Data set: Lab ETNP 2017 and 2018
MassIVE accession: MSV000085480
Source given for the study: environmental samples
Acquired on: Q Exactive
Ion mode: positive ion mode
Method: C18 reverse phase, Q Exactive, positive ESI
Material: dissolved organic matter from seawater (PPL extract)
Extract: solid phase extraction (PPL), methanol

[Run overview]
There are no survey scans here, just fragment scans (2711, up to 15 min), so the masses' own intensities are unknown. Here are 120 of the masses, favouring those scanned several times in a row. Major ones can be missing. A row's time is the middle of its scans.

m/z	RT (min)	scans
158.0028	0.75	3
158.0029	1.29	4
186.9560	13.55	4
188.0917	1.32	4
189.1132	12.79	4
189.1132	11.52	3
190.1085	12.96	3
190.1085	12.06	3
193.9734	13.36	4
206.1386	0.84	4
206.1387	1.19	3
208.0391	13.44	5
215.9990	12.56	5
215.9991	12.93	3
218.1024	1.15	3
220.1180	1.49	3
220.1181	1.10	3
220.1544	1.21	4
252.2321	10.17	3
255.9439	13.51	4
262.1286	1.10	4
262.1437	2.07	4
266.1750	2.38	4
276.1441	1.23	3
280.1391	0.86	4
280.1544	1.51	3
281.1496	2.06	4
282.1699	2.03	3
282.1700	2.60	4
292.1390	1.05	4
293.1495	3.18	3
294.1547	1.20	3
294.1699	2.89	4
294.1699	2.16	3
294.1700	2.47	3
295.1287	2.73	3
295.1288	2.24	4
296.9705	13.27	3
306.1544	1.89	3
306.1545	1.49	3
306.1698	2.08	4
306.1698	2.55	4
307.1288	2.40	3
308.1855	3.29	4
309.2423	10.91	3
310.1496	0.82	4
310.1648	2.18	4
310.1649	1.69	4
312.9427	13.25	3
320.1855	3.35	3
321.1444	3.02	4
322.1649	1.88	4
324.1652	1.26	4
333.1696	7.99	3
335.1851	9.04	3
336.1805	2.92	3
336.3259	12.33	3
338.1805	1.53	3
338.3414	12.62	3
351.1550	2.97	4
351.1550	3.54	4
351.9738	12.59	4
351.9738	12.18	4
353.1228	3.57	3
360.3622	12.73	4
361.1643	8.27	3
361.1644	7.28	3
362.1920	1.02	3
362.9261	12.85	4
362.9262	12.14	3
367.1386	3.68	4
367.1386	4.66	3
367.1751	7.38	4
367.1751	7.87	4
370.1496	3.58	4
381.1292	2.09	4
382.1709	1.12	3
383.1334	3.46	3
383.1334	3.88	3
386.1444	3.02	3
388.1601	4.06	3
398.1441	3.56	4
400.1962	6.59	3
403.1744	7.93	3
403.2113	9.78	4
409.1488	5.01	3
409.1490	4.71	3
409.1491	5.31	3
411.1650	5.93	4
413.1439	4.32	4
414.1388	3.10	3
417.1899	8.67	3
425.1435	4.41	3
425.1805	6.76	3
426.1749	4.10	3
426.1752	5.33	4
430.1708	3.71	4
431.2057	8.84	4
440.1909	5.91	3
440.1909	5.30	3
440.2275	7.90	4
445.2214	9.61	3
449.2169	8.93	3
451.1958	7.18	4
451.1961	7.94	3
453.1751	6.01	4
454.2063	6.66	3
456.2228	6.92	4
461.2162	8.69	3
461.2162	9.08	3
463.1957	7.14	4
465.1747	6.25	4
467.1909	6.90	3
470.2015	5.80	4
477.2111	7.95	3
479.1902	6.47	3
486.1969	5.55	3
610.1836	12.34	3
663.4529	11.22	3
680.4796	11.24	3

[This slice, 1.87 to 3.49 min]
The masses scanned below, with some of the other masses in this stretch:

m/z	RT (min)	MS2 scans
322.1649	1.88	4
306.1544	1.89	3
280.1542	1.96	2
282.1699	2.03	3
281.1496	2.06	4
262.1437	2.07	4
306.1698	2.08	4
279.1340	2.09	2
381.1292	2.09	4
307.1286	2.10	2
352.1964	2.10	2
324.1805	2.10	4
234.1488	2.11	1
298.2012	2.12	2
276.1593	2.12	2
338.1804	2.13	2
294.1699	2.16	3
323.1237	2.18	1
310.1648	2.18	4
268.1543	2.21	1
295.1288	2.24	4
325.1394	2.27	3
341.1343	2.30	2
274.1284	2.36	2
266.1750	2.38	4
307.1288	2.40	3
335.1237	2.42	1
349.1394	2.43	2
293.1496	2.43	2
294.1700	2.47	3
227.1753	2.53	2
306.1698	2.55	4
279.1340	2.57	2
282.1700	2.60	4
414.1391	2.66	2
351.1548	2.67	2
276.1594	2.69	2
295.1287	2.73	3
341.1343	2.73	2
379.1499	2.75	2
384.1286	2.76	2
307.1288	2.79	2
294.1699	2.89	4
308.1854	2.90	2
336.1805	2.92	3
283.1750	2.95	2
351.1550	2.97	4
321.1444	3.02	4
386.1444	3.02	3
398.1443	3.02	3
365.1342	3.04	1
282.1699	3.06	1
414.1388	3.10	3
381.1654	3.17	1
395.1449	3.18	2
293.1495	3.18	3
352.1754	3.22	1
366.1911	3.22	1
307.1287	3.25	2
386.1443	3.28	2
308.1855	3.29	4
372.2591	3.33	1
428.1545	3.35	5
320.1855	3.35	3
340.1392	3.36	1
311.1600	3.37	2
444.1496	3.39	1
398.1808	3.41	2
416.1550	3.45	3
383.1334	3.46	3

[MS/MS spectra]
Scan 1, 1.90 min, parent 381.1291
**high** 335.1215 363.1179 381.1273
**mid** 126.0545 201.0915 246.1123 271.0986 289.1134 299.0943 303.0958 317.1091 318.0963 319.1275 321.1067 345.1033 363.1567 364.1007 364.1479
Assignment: The ion is C17H21N2O8+. A better scan would help confirm this.

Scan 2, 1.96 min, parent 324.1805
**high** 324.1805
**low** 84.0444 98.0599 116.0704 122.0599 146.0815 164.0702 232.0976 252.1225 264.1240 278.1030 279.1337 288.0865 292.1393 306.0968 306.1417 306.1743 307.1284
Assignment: Best ion formula, uncertain: C17H26NO5+. A better scan would help confirm this.

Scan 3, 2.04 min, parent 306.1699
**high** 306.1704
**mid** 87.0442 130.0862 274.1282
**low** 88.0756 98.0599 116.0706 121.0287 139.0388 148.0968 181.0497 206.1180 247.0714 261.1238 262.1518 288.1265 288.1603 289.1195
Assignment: The ion is C17H24NO4+. Estimated probability 0.99.
Peak assignments: 306.1704 precursor; 288.1603 C17H22NO3+; 206.1180 C12H16NO2+; 181.0497 C9H9O4+; 148.0968 C6H14NO3+; 139.0388 C7H7O3+; 130.0862 C6H12NO2+; 121.0287 C7H5O2+; 116.0706 C5H10NO2+; 98.0599 C5H8NO+; 88.0756 C4H10NO+; 87.0442 C4H7O2+

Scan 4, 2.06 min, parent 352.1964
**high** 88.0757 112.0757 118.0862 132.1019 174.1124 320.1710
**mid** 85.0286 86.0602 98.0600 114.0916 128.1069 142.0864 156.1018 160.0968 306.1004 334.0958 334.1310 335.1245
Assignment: Ion C15H30NO8+, likely [M+H]+ of C15H29NO8; structure open. Estimated probability 0.95. Class: Organooxygen compounds.
Peak assignments: 320.1710 C14H26NO7+; 174.1124 C8H16NO3+; 160.0968 C7H14NO3+; 156.1018 C8H14NO2+; 142.0864 C7H12NO2+; 132.1019 C6H14NO2+; 128.1069 C7H14NO+; 118.0862 C5H12NO2+; 114.0916 C6H12NO+; 112.0757 C6H10NO+; 98.0600 C5H8NO+; 88.0757 C4H10NO+; 86.0602 C4H8NO+; 85.0286 C4H5O2+

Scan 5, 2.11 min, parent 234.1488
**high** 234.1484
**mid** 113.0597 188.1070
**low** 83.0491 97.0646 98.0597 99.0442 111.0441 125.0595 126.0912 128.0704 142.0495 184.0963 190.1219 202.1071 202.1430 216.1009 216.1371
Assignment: The ion is C14H20NO2+. Estimated probability 0.99.
Peak assignments: 234.1484 precursor; 190.1219 C12H16NO+; 188.1070 C12H14NO+; 128.0704 C6H10NO2+; 126.0912 C7H12NO+; 125.0595 C7H9O2+; 113.0597 C6H9O2+; 111.0441 C6H7O2+; 99.0442 C5H7O2+; 98.0597 C5H8NO+; 97.0646 C6H9O+; 83.0491 C5H7O+

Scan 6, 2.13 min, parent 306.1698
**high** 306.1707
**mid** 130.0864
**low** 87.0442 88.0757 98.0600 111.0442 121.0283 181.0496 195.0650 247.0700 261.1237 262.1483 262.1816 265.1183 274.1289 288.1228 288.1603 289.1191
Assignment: The ion is C17H24NO4+. Estimated probability 0.97.
Peak assignments: 306.1707 precursor; 288.1603 C17H22NO3+; 195.0650 C10H11O4+; 181.0496 C9H9O4+; 130.0864 C6H12NO2+; 121.0283 C7H5O2+; 111.0442 C6H7O2+; 98.0600 C5H8NO+; 88.0757 C4H10NO+; 87.0442 C4H7O2+

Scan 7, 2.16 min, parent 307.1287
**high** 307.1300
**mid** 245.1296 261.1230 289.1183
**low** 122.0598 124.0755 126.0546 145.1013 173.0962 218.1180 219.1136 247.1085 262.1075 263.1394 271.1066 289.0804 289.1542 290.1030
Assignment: The ion is C15H19N2O5+. Estimated probability 1.00.
Peak assignments: 307.1300 precursor; 290.1030 C15H16NO5+; 289.1183 C15H17N2O4+; 263.1394 C14H19N2O3+; 262.1075 C14H16NO4+; 261.1230 C14H17N2O3+; 247.1085 C13H15N2O3+; 219.1136 C12H15N2O2+; 218.1180 C13H16NO2+; 173.0962 C12H13O+; 145.1013 C11H13+; 126.0546 C6H8NO2+; 124.0755 C7H10NO+; 122.0598 C7H8NO+

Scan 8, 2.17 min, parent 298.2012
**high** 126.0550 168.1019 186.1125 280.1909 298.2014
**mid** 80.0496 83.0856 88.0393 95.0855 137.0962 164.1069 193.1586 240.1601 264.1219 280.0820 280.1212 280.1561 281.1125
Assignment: The ion is C16H28NO4+. Estimated probability 1.00.
Peak assignments: 298.2014 precursor; 280.1909 C16H26NO3+; 240.1601 C13H22NO3+; 193.1586 C13H21O+; 186.1125 C9H16NO3+; 168.1019 C9H14NO2+; 164.1069 C10H14NO+; 137.0962 C9H13O+; 126.0550 C6H8NO2+; 95.0855 C7H11+; 88.0393 C3H6NO2+; 83.0856 C6H11+; 80.0496 C5H6N+

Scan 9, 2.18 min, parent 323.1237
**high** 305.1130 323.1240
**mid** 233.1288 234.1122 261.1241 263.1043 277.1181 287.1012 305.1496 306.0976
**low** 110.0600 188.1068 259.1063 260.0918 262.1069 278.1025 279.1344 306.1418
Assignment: The ion is C15H19N2O6+. Estimated probability 0.99.
Peak assignments: 323.1240 precursor; 306.0976 C15H16NO6+; 305.1130 C15H17N2O5+; 279.1344 C14H19N2O4+; 278.1025 C14H16NO5+; 277.1181 C14H17N2O4+; 262.1069 C14H16NO4+; 261.1241 C14H17N2O3+; 260.0918 C14H14NO4+; 234.1122 C13H16NO3+; 233.1288 C13H17N2O2+; 188.1068 C12H14NO+; 110.0600 C6H8NO+

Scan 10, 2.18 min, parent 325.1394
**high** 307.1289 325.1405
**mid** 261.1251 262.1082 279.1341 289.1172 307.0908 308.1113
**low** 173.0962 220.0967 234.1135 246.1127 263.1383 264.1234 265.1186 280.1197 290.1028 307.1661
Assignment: The ion is C15H21N2O6+. Estimated probability 0.99.
Peak assignments: 325.1405 precursor; 307.1289 C15H19N2O5+; 290.1028 C15H16NO5+; 279.1341 C14H19N2O4+; 265.1186 C13H17N2O4+; 264.1234 C14H18NO4+; 263.1383 C14H19N2O3+; 262.1082 C14H16NO4+; 246.1127 C14H16NO3+; 220.0967 C12H14NO3+; 173.0962 C12H13O+

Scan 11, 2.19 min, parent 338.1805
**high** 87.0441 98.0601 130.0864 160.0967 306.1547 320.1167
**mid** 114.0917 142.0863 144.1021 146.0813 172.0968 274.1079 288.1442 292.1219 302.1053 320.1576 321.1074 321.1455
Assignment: Ion C14H28NO8+, likely [M+H]+ of C14H27NO8; structure open. Estimated probability 0.94.
Peak assignments: 306.1547 C13H24NO7+; 288.1442 C13H22NO6+; 172.0968 C8H14NO3+; 160.0967 C7H14NO3+; 146.0813 C6H12NO3+; 144.1021 C7H14NO2+; 142.0863 C7H12NO2+; 130.0864 C6H12NO2+; 114.0917 C6H12NO+; 98.0601 C5H8NO+; 87.0441 C4H7O2+

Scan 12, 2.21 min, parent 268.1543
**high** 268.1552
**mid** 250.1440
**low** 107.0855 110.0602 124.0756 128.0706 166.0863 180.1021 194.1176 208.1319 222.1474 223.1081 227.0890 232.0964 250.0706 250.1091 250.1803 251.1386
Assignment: The ion is C14H22NO4+. Estimated probability 0.93.
Peak assignments: 268.1552 precursor; 250.1440 C14H20NO3+; 194.1176 C11H16NO2+; 180.1021 C10H14NO2+; 166.0863 C9H12NO2+; 128.0706 C6H10NO2+; 124.0756 C7H10NO+; 110.0602 C6H8NO+; 107.0855 C8H11+

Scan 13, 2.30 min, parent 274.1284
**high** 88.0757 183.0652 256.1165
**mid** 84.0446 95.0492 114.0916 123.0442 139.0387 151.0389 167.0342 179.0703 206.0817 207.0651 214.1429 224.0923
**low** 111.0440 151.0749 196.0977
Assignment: The ion is C12H20NO6+. Estimated probability 0.98.
Peak assignments: 224.0923 C11H14NO4+; 207.0651 C11H11O4+; 206.0817 C11H12NO3+; 196.0977 C10H14NO3+; 183.0652 C9H11O4+; 179.0703 C10H11O3+; 151.0749 C9H11O2+; 139.0387 C7H7O3+; 123.0442 C7H7O2+; 114.0916 C6H12NO+; 111.0440 C6H7O2+; 95.0492 C6H7O+; 88.0757 C4H10NO+; 84.0446 C4H6NO+

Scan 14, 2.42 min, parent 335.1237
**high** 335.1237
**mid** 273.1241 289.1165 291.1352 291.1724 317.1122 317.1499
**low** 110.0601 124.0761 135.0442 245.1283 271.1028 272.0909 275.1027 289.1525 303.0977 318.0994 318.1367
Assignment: The ion is C16H19N2O6+. Estimated probability 0.96.
Peak assignments: 335.1237 precursor; 317.1122 C16H17N2O5+; 303.0977 C15H15N2O5+; 275.1027 C14H15N2O4+; 273.1241 C15H17N2O3+; 272.0909 C15H14NO4+; 245.1283 C14H17N2O2+; 135.0442 C8H7O2+; 124.0761 C7H10NO+; 110.0601 C6H8NO+

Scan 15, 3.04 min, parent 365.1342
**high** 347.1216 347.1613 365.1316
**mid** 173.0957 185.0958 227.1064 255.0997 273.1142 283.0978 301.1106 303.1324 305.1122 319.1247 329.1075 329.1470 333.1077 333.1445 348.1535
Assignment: Losses from the precursor: CH4O to 333.1077, C2H4O2 to 305.1122.

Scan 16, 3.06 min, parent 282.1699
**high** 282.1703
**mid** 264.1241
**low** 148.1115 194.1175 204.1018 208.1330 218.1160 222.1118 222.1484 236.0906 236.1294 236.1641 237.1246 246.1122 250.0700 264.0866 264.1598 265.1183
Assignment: Ion C15H24NO4+, likely [M+H]+ of C15H23NO4; structure open. Estimated probability 0.72.
Peak assignments: 282.1703 precursor; 264.1598 C15H22NO3+; 236.1641 C14H22NO2+; 222.1484 C13H20NO2+; 222.1118 C12H16NO3+; 208.1330 C12H18NO2+; 204.1018 C12H14NO2+; 194.1175 C11H16NO2+; 148.1115 C10H14N+

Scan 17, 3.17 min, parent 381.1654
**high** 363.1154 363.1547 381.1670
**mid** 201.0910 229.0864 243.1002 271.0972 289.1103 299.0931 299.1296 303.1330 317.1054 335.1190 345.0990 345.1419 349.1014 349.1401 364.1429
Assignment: Losses from the precursor: H2O to 363.1547, CH4O to 349.1401.

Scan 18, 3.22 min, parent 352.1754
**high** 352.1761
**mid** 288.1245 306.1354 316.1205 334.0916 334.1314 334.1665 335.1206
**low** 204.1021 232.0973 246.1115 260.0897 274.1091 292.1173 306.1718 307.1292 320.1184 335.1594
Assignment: Best ion formula, uncertain: C18H26NO6+. This ion alone may not settle the call.

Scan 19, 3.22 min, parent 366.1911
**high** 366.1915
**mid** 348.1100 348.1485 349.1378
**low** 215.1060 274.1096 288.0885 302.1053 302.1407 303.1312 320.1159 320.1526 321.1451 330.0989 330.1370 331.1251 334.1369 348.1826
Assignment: Best ion formula, uncertain: C19H28NO6+.

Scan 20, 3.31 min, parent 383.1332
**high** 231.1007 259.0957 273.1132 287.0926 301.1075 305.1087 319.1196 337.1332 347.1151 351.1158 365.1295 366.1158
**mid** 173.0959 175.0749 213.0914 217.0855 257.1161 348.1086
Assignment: Not annotated.

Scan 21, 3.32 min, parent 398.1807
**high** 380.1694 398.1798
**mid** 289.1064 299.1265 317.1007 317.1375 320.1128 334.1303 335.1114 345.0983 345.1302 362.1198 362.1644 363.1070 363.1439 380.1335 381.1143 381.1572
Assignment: Best ion formula, uncertain: C19H28NO8+.

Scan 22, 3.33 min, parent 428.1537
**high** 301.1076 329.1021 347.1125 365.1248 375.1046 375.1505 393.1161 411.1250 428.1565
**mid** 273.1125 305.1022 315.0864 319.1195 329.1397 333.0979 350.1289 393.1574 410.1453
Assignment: The ion is C19H26NO10+.

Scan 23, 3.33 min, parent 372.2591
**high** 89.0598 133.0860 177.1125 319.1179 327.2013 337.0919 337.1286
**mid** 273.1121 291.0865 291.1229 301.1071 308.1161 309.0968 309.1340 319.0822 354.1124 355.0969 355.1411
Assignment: Best ion formula, uncertain: C16H38NO8+. A better scan would help confirm this.

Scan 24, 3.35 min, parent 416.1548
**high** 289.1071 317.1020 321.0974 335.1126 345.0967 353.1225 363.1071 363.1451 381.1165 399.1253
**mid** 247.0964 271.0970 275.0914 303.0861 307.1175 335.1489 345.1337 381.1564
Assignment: Ion C18H26NO10+, likely [M+NH4]+ of C18H22O10; structure open. Estimated probability 0.97.
Peak assignments: 363.1071 C18H19O8+; 353.1225 C17H21O8+; 345.0967 C18H17O7+; 335.1126 C17H19O7+; 321.0974 C16H17O7+; 317.1020 C17H17O6+; 307.1175 C16H19O6+; 303.0861 C16H15O6+; 289.1071 C16H17O5+; 275.0914 C15H15O5+; 271.0970 C16H15O4+; 247.0964 C14H15O4+

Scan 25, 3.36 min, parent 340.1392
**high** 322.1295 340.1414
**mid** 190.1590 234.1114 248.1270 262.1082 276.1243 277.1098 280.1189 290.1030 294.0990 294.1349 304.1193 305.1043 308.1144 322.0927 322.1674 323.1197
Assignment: The ion is C16H22NO7+.

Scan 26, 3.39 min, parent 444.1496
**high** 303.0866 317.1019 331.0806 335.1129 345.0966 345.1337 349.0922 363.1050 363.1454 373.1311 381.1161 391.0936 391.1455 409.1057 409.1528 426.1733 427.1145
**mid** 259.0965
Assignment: Ion C19H26NO11+, likely [M+NH4]+ of C19H22O11; structure open. Estimated probability 0.95.
Peak assignments: 349.0922 C17H17O8+; 345.0966 C18H17O7+; 335.1129 C17H19O7+; 331.0806 C17H15O7+; 317.1019 C17H17O6+; 303.0866 C16H15O6+; 259.0965 C15H15O4+

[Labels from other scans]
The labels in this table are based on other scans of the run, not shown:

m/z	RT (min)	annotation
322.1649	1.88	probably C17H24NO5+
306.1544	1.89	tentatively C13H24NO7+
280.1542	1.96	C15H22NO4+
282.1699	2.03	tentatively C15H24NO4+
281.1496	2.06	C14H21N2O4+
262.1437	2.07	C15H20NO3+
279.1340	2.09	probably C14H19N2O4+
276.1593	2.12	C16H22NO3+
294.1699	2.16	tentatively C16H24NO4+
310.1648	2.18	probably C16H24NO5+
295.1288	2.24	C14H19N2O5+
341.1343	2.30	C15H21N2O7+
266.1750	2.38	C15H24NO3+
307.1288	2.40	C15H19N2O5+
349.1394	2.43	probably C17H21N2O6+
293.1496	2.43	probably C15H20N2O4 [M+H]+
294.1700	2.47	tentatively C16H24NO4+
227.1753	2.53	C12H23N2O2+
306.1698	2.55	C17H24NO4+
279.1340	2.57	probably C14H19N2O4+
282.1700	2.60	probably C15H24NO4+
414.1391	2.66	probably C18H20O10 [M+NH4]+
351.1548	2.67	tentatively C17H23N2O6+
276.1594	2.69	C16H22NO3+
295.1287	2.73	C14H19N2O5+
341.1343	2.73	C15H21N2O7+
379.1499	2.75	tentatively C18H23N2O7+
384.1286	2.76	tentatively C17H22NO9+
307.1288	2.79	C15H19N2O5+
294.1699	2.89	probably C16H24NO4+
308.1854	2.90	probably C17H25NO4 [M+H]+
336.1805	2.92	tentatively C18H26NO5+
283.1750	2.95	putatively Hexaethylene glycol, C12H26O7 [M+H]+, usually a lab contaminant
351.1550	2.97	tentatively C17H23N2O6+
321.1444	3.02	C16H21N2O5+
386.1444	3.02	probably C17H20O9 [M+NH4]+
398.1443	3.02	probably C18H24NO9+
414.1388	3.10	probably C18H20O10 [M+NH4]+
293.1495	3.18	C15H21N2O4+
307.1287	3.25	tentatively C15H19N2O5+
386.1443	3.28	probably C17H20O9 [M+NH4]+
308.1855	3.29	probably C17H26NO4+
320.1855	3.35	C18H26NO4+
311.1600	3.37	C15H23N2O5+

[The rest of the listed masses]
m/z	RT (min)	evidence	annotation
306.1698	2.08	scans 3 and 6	C17H24NO4+
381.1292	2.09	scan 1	probably C17H21N2O8+
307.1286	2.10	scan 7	C15H19N2O5+
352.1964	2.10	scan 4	probably C15H29NO8 [M+H]+
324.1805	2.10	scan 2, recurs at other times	tentatively C17H26NO5+ (perhaps background, or a peak's tail)
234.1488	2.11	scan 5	C14H20NO2+
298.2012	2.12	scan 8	C16H28NO4+
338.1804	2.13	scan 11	probably C14H27NO8 [M+H]+
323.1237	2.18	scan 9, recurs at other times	C15H19N2O6+ (perhaps background, or a peak's tail)
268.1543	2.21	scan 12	C14H22NO4+
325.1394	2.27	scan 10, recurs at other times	C15H21N2O6+ (perhaps background, or a peak's tail)
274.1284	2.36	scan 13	C12H20NO6+
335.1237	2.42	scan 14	C16H19N2O6+
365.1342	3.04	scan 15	unassigned
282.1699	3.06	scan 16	probably C15H23NO4 [M+H]+
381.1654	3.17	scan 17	unassigned
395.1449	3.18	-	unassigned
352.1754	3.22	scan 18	tentatively C18H26NO6+
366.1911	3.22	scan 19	tentatively C19H28NO6+
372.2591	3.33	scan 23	tentatively C16H38NO8+, in a PEG-type series, so probably a contaminant
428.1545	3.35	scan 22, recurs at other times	probably C19H26NO10+ (perhaps background, or a peak's tail)
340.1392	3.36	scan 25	probably C16H22NO7+
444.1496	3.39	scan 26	probably C19H22O11 [M+NH4]+
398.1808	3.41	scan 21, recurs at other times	tentatively C19H28NO8+ (perhaps background, or a peak's tail)
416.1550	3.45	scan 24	probably C18H22O10 [M+NH4]+
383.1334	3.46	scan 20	unassigned